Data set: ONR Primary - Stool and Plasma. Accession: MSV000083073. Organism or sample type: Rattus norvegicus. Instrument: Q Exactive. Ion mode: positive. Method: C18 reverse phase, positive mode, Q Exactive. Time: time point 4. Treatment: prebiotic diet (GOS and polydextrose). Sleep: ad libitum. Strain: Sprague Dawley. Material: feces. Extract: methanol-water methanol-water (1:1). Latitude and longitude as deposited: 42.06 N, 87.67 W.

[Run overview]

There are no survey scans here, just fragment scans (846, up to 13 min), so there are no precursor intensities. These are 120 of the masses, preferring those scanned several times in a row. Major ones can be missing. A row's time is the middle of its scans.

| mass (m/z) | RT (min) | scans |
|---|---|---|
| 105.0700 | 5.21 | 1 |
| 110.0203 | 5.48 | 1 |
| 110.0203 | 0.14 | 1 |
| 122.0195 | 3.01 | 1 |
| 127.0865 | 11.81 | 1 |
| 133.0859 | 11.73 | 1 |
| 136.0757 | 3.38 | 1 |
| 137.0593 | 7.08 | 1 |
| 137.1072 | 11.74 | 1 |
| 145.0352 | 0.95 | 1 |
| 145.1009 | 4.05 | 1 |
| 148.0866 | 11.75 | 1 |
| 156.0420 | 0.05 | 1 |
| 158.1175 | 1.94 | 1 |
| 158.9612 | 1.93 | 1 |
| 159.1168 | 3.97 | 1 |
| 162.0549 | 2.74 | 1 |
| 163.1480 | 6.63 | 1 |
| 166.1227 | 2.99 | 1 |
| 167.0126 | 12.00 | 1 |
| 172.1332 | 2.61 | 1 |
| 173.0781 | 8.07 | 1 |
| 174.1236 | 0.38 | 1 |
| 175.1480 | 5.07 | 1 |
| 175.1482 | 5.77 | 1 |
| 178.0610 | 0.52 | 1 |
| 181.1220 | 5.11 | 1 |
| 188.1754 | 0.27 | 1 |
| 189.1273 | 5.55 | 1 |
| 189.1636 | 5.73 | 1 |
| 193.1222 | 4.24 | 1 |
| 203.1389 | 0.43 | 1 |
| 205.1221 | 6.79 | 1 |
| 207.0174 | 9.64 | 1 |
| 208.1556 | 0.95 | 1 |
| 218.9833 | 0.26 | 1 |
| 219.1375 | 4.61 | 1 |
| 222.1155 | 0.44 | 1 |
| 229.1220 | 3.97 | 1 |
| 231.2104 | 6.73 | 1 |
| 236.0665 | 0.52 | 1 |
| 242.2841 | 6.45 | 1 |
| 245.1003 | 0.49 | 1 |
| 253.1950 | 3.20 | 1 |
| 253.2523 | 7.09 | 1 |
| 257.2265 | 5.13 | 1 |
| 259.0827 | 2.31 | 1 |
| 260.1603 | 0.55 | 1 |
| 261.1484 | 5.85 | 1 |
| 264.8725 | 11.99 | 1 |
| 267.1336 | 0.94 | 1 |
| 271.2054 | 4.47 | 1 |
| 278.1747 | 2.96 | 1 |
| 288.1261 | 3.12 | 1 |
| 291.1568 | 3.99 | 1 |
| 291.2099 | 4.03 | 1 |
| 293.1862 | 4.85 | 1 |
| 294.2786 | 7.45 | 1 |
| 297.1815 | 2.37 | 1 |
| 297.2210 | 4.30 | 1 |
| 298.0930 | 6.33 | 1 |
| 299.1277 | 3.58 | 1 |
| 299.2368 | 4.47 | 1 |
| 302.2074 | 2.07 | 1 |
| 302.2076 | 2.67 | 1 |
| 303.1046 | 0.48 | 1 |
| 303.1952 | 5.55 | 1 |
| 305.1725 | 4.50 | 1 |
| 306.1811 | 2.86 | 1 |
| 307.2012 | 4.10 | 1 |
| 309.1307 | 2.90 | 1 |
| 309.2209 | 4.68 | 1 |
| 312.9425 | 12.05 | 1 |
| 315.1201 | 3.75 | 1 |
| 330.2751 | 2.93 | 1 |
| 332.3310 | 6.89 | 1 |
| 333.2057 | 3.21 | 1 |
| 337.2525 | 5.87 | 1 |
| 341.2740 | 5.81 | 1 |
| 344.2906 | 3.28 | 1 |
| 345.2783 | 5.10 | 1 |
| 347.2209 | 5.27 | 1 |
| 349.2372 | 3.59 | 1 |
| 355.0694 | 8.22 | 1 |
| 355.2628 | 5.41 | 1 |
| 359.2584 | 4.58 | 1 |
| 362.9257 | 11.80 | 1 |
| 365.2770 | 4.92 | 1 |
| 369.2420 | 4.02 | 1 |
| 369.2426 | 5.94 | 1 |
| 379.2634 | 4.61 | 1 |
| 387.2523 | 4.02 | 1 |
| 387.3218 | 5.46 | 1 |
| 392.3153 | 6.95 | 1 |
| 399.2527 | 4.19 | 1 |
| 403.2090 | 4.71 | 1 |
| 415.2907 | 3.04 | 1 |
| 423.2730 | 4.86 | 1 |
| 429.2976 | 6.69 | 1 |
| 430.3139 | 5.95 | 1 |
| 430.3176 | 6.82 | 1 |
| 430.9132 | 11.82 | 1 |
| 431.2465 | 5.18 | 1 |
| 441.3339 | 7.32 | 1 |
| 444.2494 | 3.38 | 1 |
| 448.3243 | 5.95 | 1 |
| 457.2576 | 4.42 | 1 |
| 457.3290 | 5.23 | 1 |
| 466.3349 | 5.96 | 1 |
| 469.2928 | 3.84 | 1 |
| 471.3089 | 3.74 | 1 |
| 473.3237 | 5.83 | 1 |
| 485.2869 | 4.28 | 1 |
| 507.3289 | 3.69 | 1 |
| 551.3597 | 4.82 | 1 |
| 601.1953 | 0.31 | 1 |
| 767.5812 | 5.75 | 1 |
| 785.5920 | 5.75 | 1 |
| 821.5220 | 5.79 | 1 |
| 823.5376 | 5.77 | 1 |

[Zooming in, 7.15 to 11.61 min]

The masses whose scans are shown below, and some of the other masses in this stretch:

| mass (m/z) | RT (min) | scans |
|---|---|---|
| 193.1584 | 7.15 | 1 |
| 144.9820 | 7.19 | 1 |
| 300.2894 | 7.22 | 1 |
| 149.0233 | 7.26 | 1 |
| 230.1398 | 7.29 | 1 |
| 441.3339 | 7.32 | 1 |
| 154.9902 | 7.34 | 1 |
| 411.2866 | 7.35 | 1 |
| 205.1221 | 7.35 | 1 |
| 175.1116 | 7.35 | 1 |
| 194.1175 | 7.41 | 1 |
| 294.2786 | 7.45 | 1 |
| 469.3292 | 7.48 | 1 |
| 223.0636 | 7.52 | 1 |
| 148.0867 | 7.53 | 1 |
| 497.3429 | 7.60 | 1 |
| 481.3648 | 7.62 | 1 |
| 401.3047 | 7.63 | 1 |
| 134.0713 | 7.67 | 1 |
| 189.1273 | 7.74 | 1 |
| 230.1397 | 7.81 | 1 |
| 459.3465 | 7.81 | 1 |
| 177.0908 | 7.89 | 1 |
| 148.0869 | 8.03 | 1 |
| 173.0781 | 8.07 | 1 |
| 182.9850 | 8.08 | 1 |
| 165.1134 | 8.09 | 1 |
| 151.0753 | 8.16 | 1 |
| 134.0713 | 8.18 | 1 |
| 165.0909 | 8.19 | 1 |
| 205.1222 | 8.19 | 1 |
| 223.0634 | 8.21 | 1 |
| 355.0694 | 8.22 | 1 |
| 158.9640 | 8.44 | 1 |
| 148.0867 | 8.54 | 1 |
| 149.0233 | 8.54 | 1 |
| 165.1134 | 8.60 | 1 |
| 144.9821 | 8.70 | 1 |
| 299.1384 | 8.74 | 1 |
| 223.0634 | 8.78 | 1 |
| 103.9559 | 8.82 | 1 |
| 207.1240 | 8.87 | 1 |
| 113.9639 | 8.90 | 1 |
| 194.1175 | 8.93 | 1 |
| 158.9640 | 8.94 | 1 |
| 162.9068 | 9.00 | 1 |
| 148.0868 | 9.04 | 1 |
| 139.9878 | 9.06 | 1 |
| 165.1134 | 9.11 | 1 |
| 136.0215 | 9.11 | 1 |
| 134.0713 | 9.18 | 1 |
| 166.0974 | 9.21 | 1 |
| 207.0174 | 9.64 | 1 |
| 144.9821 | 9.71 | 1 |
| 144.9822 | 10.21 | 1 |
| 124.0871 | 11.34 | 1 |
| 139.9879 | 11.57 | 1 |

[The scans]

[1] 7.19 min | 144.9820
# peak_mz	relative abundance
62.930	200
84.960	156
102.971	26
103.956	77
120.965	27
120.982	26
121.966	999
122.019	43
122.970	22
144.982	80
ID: Reads as iron adduct ion (FeC3H7NO2+).

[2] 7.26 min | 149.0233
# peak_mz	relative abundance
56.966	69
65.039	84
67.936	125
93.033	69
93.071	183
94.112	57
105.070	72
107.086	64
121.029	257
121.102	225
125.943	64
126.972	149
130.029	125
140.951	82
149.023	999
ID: Best ion formula, uncertain: C8H5O3+.

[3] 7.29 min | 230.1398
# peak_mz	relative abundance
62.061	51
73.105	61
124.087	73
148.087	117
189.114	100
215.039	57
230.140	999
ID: Ion formula C12H16N5+; adduct and structure open. This scan alone may not settle the call.
Assigned peaks: 230.140 C12H16N5+ (precursor); 189.114 C10H13N4+; 148.087 C8H10N3+; 124.087 C6H10N3+

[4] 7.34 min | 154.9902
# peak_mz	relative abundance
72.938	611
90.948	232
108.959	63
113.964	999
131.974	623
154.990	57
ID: Likely inorganic or metal-containing ion.

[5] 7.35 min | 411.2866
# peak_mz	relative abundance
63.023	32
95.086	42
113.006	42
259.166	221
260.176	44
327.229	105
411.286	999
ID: Best ion formula, uncertain: C25H40NaO3+.

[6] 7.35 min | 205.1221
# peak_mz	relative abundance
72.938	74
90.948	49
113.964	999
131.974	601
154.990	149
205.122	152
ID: Likely inorganic or metal-containing ion.

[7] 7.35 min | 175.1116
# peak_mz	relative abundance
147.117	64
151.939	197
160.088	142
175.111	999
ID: C12H15O+; most likely C12H14O as [M+H]+. No structure assigned.
Assigned peaks: 175.111 C12H15O+ (precursor); 160.088 C11H12O+•; 147.117 C11H15+
Structure candidates for C12H14O [M+H]+, most likely first: 27% 7,8-dimethyl-2,7-dihydrocyclohepta[b]pyran, CC1=CC2=C(C=CCO2)C=CC1C; 15% 2-ethenyl-5,8-dimethylspiro[2.5]octa-4,7-dien-6-one, C=CC1CC12C=C(C)C(=O)C=C2C; 10% 1,4,6-trimethyl-1,3-dihydroinden-2-one, Cc1cc(C)c2c(c1)C(C)C(=O)C2; 48% none of these

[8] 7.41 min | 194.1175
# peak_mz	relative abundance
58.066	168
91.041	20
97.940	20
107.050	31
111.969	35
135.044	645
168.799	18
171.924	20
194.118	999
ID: [M]+ of C11H16NO2; best candidate, uncertain: (4-carboxyphenyl)methyl-trimethylazanium, C[N+](C)(C)Cc1ccc(C(=O)O)cc1.
Assigned peaks: 194.118 C11H16NO2+ (precursor); 135.044 C8H7O2+; 107.050 C7H7O+; 58.066 C3H8N+
Structure candidates for C11H16NO2 [M]+, most likely first: 58% (4-carboxyphenyl)methyl-trimethylazanium, C[N+](C)(C)Cc1ccc(C(=O)O)cc1; 6% (3-carboxyphenyl)methyl-trimethylazanium, C[N+](C)(C)Cc1cccc(C(=O)O)c1; 36% none of these

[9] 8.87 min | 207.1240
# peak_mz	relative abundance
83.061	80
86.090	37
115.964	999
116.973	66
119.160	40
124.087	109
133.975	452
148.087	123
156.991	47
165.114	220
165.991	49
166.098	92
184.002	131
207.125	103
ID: Ion formula C10H15N4O+; adduct and structure open. This ion alone may not settle the call. Some main peaks are unassigned, so the spectrum may be mixed.

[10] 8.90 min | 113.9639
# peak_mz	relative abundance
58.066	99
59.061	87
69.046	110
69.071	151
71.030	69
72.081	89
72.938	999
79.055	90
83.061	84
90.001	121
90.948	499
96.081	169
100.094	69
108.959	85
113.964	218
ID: Reads as iron adduct ion (FeC2H4NO+).

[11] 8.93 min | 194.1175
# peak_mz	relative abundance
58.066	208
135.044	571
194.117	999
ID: [M]+ of C11H16NO2; best candidate, uncertain: (4-carboxyphenyl)methyl-trimethylazanium, C[N+](C)(C)Cc1ccc(C(=O)O)cc1.
Assigned peaks: 194.117 C11H16NO2+ (precursor); 135.044 C8H7O2+; 58.066 C3H8N+
Structure candidates for C11H16NO2 [M]+, most likely first: 58% (4-carboxyphenyl)methyl-trimethylazanium, C[N+](C)(C)Cc1ccc(C(=O)O)cc1; 6% (3-carboxyphenyl)methyl-trimethylazanium, C[N+](C)(C)Cc1cccc(C(=O)O)c1; 36% none of these

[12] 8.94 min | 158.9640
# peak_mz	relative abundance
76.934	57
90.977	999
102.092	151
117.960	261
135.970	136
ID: Likely salt cluster ion.

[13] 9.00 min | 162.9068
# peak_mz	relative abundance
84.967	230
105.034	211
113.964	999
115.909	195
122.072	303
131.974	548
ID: Likely inorganic or metal-containing ion.

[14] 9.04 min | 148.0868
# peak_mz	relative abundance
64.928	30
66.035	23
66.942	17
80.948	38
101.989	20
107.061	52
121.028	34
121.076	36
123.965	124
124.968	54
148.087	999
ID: Best ion formula, uncertain: C8H10N3+.

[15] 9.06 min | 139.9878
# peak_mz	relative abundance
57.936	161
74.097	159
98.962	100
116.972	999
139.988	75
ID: Likely inorganic or metal-containing ion. This scan alone may not settle the call.

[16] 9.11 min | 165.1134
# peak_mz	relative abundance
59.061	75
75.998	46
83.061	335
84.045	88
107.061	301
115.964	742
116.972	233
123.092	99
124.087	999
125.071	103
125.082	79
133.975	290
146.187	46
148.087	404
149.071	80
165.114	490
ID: Best ion formula, uncertain: C8H13N4+.
Assigned peaks: 165.114 C8H13N4+ (precursor); 148.087 C8H10N3+; 125.082 C5H9N4+; 124.087 C6H10N3+; 123.092 C7H11N2+; 107.061 C6H7N2+; 83.061 C4H7N2+; 59.061 C2H7N2+

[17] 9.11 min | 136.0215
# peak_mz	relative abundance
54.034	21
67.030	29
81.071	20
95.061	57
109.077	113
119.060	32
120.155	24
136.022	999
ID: No confident formula. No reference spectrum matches.

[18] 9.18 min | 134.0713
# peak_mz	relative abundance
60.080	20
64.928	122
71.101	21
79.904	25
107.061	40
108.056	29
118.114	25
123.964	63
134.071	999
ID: Ion formula C7H8N3+; adduct and structure open. This scan alone may not settle the call.

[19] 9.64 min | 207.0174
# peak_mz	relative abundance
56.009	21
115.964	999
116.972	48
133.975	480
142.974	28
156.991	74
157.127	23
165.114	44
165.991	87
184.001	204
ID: Likely inorganic or metal-containing ion. This scan alone may not settle the call.

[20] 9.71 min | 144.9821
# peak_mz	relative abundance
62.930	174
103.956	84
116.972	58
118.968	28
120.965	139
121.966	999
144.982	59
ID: Likely inorganic or metal-containing ion.

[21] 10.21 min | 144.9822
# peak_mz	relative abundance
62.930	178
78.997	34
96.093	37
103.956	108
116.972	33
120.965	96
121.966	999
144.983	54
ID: Likely inorganic or metal-containing ion.

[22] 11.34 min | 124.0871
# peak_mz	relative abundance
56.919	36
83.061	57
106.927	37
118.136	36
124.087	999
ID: Ion formula C6H10N3+; adduct and structure open. This scan alone may not settle the call.

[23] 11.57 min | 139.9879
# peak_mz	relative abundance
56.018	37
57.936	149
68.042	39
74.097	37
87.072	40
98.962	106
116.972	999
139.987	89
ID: Likely inorganic or metal-containing ion. This scan alone may not settle the call.

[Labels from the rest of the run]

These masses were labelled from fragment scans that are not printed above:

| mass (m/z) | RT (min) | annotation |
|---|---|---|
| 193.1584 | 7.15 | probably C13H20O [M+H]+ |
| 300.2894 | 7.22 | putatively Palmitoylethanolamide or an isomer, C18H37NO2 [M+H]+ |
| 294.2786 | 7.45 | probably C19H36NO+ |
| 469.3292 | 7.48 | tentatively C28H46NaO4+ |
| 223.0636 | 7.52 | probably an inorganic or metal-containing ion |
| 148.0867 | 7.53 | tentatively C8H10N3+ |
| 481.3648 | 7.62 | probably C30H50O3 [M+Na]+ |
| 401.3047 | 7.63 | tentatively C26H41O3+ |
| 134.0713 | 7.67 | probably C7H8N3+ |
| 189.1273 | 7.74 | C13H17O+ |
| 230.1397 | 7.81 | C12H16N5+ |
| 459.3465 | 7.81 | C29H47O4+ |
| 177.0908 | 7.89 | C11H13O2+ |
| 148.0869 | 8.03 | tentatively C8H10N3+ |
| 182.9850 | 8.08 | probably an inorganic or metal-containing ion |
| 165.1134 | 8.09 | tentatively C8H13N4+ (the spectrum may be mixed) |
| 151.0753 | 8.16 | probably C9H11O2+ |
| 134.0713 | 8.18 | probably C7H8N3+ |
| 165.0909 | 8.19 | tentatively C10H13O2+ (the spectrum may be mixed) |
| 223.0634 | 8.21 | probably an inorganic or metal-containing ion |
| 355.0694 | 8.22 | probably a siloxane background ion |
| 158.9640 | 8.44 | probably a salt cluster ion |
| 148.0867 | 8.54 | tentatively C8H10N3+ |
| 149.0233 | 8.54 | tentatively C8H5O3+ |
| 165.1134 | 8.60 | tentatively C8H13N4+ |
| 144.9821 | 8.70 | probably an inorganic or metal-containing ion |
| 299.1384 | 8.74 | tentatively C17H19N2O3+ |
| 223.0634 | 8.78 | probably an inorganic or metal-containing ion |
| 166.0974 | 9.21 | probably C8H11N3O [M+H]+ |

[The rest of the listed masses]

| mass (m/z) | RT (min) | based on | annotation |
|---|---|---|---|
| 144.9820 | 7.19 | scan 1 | probably an iron adduct ion |
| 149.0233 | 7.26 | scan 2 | tentatively C8H5O3+ |
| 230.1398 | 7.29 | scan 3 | probably C12H16N5+ |
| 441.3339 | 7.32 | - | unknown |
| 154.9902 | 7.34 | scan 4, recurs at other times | probably an inorganic or metal-containing ion (perhaps background, or a peak's tail) |
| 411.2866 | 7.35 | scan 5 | tentatively C25H40NaO3+ |
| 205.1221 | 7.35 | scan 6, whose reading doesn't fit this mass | unknown |
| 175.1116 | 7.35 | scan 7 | probably C12H14O [M+H]+ |
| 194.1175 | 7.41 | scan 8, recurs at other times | tentatively (4-carboxyphenyl)methyl-trimethylazanium, C11H16NO2 [M]+, usually a lab contaminant (perhaps background, or a peak's tail) |
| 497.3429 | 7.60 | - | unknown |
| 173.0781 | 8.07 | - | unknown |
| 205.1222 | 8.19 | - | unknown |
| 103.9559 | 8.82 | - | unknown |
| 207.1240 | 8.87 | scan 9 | probably C10H15N4O+ (the spectrum may be mixed) |
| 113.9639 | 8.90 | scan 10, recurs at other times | probably an iron adduct ion (perhaps background, or a peak's tail) |
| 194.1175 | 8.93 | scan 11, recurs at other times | tentatively (4-carboxyphenyl)methyl-trimethylazanium, C11H16NO2 [M]+, usually a lab contaminant (perhaps background, or a peak's tail) |
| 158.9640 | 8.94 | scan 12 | probably a salt cluster ion |
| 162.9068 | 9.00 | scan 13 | probably an inorganic or metal-containing ion |
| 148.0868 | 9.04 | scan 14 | tentatively C8H10N3+ |
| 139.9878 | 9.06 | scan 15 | probably an inorganic or metal-containing ion |
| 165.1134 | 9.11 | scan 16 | tentatively C8H13N4+ |
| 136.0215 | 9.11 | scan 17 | unknown |
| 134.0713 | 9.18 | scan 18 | probably C7H8N3+ |
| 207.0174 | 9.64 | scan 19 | probably an inorganic or metal-containing ion |
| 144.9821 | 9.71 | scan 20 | probably an inorganic or metal-containing ion |
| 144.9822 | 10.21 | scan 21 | probably an inorganic or metal-containing ion |
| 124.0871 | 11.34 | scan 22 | probably C6H10N3+ |
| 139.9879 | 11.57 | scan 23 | probably an inorganic or metal-containing ion |